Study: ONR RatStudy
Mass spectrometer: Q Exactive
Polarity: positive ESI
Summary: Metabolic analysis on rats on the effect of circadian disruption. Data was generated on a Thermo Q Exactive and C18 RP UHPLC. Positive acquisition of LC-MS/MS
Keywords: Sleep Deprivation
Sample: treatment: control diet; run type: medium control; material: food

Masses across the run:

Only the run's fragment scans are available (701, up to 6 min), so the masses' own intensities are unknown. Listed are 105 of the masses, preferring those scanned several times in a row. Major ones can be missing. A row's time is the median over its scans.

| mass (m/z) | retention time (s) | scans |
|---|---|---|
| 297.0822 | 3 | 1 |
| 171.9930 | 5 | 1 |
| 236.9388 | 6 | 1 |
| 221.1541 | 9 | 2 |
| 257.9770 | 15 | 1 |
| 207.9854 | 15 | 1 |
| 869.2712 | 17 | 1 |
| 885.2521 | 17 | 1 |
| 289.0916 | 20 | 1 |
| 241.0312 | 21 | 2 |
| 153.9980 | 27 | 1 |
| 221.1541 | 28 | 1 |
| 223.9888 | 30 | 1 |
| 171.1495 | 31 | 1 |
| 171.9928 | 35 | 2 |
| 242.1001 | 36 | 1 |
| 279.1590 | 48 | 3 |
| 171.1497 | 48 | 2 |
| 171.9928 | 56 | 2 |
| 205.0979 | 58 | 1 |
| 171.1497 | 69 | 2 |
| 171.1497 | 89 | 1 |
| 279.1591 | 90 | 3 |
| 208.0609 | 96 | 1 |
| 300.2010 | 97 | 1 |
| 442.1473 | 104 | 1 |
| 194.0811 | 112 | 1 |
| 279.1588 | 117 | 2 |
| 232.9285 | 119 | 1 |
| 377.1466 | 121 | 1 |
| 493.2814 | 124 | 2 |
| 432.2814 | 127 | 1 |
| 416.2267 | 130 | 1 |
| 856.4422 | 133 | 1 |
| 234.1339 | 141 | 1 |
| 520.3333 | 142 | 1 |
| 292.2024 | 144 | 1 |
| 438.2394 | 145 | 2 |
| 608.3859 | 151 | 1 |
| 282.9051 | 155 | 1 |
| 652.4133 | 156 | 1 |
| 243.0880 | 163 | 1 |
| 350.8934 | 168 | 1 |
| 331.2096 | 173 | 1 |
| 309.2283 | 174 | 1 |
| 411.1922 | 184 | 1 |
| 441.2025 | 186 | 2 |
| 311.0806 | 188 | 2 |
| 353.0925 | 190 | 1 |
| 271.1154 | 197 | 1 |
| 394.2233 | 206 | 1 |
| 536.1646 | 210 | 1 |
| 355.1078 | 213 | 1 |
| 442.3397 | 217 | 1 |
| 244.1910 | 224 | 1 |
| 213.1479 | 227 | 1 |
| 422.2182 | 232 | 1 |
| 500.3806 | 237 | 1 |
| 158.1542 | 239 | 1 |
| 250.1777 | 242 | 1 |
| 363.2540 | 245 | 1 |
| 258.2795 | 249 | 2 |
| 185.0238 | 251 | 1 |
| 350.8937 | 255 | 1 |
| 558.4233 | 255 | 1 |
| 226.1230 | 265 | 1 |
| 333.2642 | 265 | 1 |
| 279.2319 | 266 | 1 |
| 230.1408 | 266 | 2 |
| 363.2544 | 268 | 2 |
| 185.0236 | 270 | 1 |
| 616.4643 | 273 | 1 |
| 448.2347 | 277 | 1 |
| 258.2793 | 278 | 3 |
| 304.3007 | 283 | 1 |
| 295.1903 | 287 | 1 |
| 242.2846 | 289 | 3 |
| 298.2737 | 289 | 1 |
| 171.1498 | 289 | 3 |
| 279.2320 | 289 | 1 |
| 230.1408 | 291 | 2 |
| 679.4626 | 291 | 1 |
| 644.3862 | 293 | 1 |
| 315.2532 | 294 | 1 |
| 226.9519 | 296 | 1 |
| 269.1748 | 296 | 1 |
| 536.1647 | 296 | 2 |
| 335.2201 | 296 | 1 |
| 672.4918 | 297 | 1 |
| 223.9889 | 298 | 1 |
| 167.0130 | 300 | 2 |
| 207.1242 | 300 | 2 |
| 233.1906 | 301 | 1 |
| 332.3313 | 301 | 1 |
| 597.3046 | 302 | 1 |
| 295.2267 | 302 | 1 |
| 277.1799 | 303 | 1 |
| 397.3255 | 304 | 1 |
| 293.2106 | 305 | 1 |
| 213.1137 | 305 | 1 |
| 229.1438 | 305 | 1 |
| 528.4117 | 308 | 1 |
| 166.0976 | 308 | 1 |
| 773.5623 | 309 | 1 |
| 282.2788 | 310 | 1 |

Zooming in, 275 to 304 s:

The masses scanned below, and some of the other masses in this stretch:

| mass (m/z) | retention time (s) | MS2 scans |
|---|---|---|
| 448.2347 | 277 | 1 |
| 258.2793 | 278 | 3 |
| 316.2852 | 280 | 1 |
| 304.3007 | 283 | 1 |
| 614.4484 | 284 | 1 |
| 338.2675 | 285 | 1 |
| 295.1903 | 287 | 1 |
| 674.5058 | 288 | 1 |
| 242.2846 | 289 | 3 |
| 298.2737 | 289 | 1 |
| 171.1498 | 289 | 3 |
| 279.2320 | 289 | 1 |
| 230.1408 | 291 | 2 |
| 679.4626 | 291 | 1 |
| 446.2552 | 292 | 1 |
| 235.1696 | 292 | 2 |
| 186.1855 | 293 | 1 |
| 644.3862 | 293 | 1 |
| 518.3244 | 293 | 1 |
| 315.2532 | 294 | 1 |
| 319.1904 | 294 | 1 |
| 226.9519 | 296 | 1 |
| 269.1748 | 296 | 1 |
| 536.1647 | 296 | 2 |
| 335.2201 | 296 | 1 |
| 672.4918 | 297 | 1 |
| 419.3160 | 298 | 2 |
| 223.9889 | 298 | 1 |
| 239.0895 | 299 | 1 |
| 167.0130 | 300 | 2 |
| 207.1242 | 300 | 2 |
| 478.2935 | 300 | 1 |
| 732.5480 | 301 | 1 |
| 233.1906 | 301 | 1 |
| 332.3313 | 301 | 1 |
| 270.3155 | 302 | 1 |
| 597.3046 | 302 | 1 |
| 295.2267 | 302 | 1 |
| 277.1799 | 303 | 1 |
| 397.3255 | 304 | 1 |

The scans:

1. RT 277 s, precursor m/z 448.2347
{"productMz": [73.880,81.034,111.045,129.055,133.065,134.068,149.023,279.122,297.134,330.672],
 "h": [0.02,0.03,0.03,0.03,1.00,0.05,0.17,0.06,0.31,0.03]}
Likely formula C24H30O7 ([M+NH4]+, ion C24H34NO7+). (p = 0.89).
Annotated peaks:
133.065 = C9H9O+
149.023 = C8H5O3+
279.122 = C15H19O5+
297.134 = C15H21O6+

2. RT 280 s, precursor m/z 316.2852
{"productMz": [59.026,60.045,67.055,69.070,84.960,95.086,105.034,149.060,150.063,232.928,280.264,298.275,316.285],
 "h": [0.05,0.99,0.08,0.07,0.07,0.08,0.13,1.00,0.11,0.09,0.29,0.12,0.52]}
Likely formula C18H37NO3 ([M+H]+, ion C18H38NO3+). (p = 0.94).
Annotated peaks:
60.045 = C2H6NO+
67.055 = C5H7+
69.070 = C5H9+
95.086 = C7H11+
280.264 = C18H34NO+ (loss of 2 H2O)
298.275 = C18H36NO2+ (loss of H2O)
316.285 = C18H38NO3+ (precursor)
Chance of each structure for C18H37NO3 [M+H]+:
14% Prosopine, CC(O)CCCCCCCCCCC1CCC(O)C(CO)N1
4% 2-(hydroxymethyl)-5-tridecylpyrrolidine-3,4-diol, CCCCCCCCCCCCCC1NC(CO)C(O)C1O
82% not listed

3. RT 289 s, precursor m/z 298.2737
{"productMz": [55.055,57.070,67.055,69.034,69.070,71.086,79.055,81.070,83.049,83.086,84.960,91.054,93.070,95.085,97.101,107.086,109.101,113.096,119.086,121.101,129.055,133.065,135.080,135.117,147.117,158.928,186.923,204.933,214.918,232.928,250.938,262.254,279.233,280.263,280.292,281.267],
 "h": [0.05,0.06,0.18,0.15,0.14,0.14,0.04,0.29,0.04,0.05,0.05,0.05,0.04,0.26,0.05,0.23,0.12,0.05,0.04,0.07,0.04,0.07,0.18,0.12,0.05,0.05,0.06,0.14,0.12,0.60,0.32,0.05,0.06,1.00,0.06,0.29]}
Ion formula probably C18H36NO2+. (p = 0.63).
Annotated peaks:
55.055 = C4H7+
57.070 = C4H9+
67.055 = C5H7+
69.034 = C4H5O+
69.070 = C5H9+
71.086 = C5H11+
79.055 = C6H7+
81.070 = C6H9+
83.049 = C5H7O+
83.086 = C6H11+
91.054 = C7H7+
93.070 = C7H9+
95.085 = C7H11+
97.101 = C7H13+
107.086 = C8H11+
109.101 = C8H13+
113.096 = C7H13O+
119.086 = C9H11+
121.101 = C9H13+
135.080 = C9H11O+
135.117 = C10H15+
147.117 = C11H15+
262.254 = C18H32N+ (loss of 2 H2O)
280.263 = C18H34NO+ (loss of H2O)

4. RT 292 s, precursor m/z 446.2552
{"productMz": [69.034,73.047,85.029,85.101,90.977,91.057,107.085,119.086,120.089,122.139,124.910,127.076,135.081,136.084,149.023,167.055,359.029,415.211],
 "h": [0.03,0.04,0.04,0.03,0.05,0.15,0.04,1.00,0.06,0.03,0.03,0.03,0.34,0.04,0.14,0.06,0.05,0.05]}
Likely formula C25H32O6 ([M+NH4]+, ion C25H36NO6+). A better scan would help confirm this. (p = 0.81).
Annotated peaks:
107.085 = C8H11+
119.086 = C9H11+
135.081 = C9H11O+
149.023 = C8H5O3+
167.055 = C5H11O6+
415.211 = C24H31O6+ (loss of CH5N)
Chance of each structure for C25H32O6 [M+NH4]+:
11% Cc1ccc(C2OC(C(O)CO)C3OC(c4ccc(C)c(C)c4)OC(C)C3O2)cc1C
7% Cc1ccc(C2OC3COC(c4ccc(C(C)C)cc4)OC3C(C(O)CO)O2)cc1C
4% Cc1ccc(C2OCC3OC(c4ccc(C(C)C)cc4)OC(C(O)CO)C3O2)cc1C
78% not listed

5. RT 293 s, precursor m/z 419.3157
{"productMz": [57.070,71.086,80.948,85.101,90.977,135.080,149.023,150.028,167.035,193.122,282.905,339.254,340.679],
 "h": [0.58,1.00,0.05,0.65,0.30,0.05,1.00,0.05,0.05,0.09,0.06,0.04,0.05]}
Likely formula C26H42O4 ([M+H]+, ion C26H43O4+). (p = 0.97). Class: Benzene and substituted derivatives.
Annotated peaks:
57.070 = C4H9+
71.086 = C5H11+
85.101 = C6H13+
135.080 = C9H11O+
149.023 = C8H5O3+
167.035 = C8H7O4+
193.122 = C12H17O2+
339.254 = C20H35O4+ (loss of C6H8)

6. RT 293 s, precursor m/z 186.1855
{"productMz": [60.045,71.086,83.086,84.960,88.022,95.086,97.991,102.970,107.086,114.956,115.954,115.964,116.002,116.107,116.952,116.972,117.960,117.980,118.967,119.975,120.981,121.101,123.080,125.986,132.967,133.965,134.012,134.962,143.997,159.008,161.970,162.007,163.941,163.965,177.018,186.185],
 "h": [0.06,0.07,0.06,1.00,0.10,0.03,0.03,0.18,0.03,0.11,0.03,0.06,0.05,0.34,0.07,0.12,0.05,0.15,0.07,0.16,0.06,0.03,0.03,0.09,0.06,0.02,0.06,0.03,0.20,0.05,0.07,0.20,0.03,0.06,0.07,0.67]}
Likely formula C11H23NO ([M+H]+, ion C11H24NO+). Much of the strong signal is not assigned to this ion.

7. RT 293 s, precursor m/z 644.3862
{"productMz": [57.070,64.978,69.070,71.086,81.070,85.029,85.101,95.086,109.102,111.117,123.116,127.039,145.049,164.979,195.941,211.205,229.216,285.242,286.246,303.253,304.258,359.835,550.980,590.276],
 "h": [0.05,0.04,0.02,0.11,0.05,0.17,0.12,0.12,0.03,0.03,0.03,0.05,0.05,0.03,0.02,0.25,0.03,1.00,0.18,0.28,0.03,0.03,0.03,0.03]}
Ion formula probably C29H58NO14+.
Annotated peaks:
57.070 = C4H9+
71.086 = C5H11+
81.070 = C6H9+
85.029 = C4H5O2+
85.101 = C6H13+
95.086 = C7H11+
127.039 = C6H7O3+
145.049 = C6H9O4+
211.205 = C14H27O+
285.242 = C17H33O3+
303.253 = C17H35O4+

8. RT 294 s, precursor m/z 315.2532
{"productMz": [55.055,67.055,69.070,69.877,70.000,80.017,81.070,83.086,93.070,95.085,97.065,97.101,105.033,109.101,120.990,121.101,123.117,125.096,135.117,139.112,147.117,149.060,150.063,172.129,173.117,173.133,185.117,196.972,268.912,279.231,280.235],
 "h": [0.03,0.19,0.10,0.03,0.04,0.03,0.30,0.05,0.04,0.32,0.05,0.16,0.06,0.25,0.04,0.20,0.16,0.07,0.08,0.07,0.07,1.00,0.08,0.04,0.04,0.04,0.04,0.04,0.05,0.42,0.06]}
Likely formula C18H34O4 ([M+H]+, ion C18H35O4+). (p = 0.74).
Annotated peaks:
67.055 = C5H7+
69.070 = C5H9+
81.070 = C6H9+
83.086 = C6H11+
93.070 = C7H9+
95.085 = C7H11+
97.065 = C6H9O+
97.101 = C7H13+
105.033 = C7H5O+
109.101 = C8H13+
121.101 = C9H13+
123.117 = C9H15+
125.096 = C8H13O+
135.117 = C10H15+
139.112 = C9H15O+
147.117 = C11H15+
173.133 = C13H17+
185.117 = C10H17O3+
279.231 = C18H31O2+ (loss of 2 H2O)

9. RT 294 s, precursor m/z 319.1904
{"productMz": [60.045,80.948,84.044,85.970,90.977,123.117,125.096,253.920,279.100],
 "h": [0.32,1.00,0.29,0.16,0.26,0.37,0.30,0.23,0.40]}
Small ions: 125.096 C8H13O+, 123.117 C9H15+, 84.044 C4H6NO+, 60.045 C2H6NO+.

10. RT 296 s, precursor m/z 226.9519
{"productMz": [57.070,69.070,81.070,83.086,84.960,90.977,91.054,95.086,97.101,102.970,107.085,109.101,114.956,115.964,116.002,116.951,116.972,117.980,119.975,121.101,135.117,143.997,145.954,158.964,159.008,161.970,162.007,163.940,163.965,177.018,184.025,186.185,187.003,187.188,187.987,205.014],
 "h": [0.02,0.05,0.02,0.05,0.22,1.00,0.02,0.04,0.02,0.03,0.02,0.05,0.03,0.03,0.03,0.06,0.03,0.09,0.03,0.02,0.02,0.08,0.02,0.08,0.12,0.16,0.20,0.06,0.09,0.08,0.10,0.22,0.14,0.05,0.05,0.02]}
Reads as salt cluster ion. A better scan would help confirm this. (p = 0.92)

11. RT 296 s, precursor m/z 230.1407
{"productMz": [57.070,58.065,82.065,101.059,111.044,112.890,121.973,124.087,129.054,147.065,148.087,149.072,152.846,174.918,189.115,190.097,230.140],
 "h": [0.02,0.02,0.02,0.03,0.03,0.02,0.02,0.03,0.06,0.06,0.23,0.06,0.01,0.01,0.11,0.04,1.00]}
Ion formula probably C12H16N5+.

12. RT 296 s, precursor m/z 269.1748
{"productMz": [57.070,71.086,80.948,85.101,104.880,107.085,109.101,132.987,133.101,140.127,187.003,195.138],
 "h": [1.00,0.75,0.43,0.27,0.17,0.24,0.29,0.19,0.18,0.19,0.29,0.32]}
Ion formula probably C15H25O4+. A better scan would help confirm this. (p = 0.89).
Annotated peaks:
57.070 = C4H9+
71.086 = C5H11+
85.101 = C6H13+
107.085 = C8H11+
109.101 = C8H13+
133.101 = C10H13+
195.138 = C12H19O2+ (loss of C3H6O2)

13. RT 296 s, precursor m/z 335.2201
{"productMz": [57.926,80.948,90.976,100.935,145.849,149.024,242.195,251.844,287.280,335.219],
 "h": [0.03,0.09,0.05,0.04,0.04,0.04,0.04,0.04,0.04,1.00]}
Ion formula probably C18H32NaO4+. This ion alone may not settle the call.

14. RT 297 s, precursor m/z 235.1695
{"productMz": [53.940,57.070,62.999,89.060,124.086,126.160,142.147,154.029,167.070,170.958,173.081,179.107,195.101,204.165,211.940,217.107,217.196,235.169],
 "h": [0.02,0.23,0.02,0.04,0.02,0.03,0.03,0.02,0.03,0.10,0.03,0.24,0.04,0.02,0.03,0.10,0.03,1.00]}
[M+H]+ of C15H22O2, probably 3,5-Ditert-butyl-4-hydroxybenzaldehyde, CC(C)(C)c1cc(C=O)cc(C(C)(C)C)c1O. (p = 0.74).
Annotated peaks:
57.070 = C4H9+
179.107 = C11H15O2+ (loss of C4H8)
235.169 = C15H23O2+ (precursor)
Chance of each structure for C15H22O2 [M+H]+:
74% 3,5-Ditert-butyl-4-hydroxybenzaldehyde, CC(C)(C)c1cc(C=O)cc(C(C)(C)C)c1O
10% 3,5-Di-tert-butylsalicylaldehyde, CC(C)(C)c1cc(C=O)c(O)c(C(C)(C)C)c1
16% not listed

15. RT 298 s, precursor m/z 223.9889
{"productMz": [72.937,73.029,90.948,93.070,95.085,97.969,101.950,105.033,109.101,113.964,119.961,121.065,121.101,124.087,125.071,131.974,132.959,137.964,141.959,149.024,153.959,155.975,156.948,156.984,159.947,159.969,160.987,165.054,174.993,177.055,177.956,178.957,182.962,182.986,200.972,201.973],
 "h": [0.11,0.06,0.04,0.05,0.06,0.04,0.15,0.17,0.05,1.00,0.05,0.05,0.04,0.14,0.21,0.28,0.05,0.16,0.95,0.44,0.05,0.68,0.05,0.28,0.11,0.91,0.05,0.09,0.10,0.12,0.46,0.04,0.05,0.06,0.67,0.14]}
Reads as inorganic or metal-containing ion. (p = 0.80)

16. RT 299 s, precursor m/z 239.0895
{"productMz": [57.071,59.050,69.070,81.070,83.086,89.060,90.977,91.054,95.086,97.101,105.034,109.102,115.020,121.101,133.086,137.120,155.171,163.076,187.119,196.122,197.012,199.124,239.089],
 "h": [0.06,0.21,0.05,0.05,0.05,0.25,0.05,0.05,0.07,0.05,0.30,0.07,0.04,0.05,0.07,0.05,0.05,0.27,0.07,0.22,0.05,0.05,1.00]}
Likely formula C10H16O5 ([M+Na]+, ion C10H16NaO5+). This ion alone may not settle the call. (p = 0.71).
Annotated peaks:
57.071 = C4H9+
59.050 = C3H7O+
69.070 = C5H9+
81.070 = C6H9+
83.086 = C6H11+
89.060 = C4H9O2+
91.054 = C7H7+
95.086 = C7H11+
97.101 = C7H13+
105.034 = C7H5O+
109.102 = C8H13+
121.101 = C9H13+
133.086 = C6H13O3+
163.076 = C10H11O2+
239.089 = C10H16NaO5+ (precursor)

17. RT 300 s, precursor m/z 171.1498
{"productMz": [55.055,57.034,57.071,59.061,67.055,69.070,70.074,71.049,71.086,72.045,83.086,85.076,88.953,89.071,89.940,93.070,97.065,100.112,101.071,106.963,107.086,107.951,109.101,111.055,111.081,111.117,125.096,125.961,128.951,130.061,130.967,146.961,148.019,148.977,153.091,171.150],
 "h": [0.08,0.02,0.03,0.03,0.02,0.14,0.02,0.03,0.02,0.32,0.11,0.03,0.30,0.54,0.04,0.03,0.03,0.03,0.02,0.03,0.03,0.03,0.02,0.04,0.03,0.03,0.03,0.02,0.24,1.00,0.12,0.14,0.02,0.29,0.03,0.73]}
Likely formula C9H18N2O ([M+H]+, ion C9H19N2O+). Much of the strong signal is not assigned to this ion.

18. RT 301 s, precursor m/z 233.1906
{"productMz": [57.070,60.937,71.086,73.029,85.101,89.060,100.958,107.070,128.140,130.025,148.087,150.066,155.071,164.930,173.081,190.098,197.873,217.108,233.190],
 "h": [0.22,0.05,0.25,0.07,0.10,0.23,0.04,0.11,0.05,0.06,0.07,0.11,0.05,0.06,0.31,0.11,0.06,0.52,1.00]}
Ion formula probably C16H25O+. This spectrum alone may not be enough to confirm it.

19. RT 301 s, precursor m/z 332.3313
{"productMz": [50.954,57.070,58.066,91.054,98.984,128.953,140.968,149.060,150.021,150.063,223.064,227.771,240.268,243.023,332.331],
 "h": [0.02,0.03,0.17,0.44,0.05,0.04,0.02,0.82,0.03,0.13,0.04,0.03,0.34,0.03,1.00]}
The ion is C23H42N+. (p = 0.91).
Annotated peaks:
58.066 = C3H8N+
91.054 = C7H7+
240.268 = C16H34N+ (loss of C7H8)
332.331 = C23H42N+ (precursor)

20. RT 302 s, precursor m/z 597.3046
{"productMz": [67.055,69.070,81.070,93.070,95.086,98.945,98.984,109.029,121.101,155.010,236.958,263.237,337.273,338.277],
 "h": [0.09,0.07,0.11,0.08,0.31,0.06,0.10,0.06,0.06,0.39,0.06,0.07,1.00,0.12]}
Tentatively the lipid LPI 18:2 (C27H49O12P, [M+H]+). (p = 0.62).
Annotated peaks:
67.055 = C5H7+
69.070 = C5H9+
81.070 = C6H9+
93.070 = C7H9+
95.086 = C7H11+
98.984 = H4O4P+
109.029 = C6H5O2+
121.101 = C9H13+
155.010 = C3H8O5P+
263.237 = C18H31O+
337.273 = C21H37O3+

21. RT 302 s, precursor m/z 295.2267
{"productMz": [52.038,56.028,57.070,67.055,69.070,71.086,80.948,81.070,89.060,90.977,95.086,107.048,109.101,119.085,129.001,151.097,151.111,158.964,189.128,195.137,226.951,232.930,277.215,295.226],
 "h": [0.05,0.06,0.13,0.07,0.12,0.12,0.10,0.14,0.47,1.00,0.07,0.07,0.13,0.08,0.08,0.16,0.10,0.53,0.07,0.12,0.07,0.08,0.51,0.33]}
Likely formula C18H30O3 ([M+H]+, ion C18H31O3+).

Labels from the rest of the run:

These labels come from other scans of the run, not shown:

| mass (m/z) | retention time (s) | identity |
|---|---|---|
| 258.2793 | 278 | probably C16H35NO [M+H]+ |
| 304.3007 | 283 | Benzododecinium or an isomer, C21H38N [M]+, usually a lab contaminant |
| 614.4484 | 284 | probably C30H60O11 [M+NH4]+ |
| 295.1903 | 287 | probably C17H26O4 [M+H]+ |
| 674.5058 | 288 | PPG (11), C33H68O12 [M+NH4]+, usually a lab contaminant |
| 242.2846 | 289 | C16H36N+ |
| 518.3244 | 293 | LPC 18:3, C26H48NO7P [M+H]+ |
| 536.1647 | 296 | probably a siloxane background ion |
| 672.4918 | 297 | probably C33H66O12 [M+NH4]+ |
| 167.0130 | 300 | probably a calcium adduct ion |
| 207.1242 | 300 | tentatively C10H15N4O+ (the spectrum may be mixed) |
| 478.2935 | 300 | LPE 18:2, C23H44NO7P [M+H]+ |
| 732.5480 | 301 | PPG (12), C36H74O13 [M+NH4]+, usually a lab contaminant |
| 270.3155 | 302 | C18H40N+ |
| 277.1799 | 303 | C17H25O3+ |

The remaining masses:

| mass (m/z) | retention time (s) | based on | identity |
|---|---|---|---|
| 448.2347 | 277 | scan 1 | probably C24H30O7 [M+NH4]+ |
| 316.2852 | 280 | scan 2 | probably C18H37NO3 [M+H]+ |
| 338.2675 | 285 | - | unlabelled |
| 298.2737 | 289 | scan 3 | tentatively C18H36NO2+ |
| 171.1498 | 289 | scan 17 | probably C9H18N2O [M+H]+ (the spectrum may be mixed) |
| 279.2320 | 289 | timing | probably [M+H-2H2O]+ of the molecule that gives 315.2532 (C18H34O4) |
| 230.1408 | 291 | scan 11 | tentatively C12H16N5+ |
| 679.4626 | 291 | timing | probably [M+Na]+ of the molecule that gives 674.5058 (PPG (11)), usually a lab contaminant |
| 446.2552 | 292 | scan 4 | probably C25H32O6 [M+NH4]+ |
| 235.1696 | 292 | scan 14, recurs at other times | likely 3,5-Ditert-butyl-4-hydroxybenzaldehyde, C15H22O2 [M+H]+, usually a lab contaminant (perhaps background, or a peak's tail) |
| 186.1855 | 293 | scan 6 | probably C11H23NO [M+H]+ (the spectrum may be mixed) |
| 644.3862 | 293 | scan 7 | tentatively C29H58NO14+ |
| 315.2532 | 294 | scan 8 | probably C18H34O4 [M+H]+ |
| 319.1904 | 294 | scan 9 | unlabelled |
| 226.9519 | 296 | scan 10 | probably a salt cluster ion |
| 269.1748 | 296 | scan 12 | tentatively C15H25O4+ |
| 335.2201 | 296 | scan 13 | tentatively C18H32NaO4+ |
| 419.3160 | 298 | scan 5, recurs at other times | probably C26H42O4 [M+H]+ (perhaps background, or a peak's tail) |
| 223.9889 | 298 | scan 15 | probably an inorganic or metal-containing ion |
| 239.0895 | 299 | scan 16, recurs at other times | probably C10H16O5 [M+Na]+ (perhaps background, or a peak's tail) |
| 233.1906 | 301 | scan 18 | tentatively C16H25O+ |
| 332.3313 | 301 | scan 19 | C23H42N+ |
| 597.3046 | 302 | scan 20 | tentatively LPI 18:2, C27H49O12P [M+H]+ |
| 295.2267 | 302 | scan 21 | probably C18H30O3 [M+H]+ |
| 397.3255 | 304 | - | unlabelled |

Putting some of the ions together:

- At 288 s, 2 masses probably come from one molecule, PPG (11) (C33H68O12), usually a lab contaminant: 674.5058 [M+NH4]+ and 679.4626 [M+Na]+.
- At 294 s, 2 masses probably come from one molecule, C18H34O4: 315.2532 [M+H]+ and 279.2320 [M+H-2H2O]+.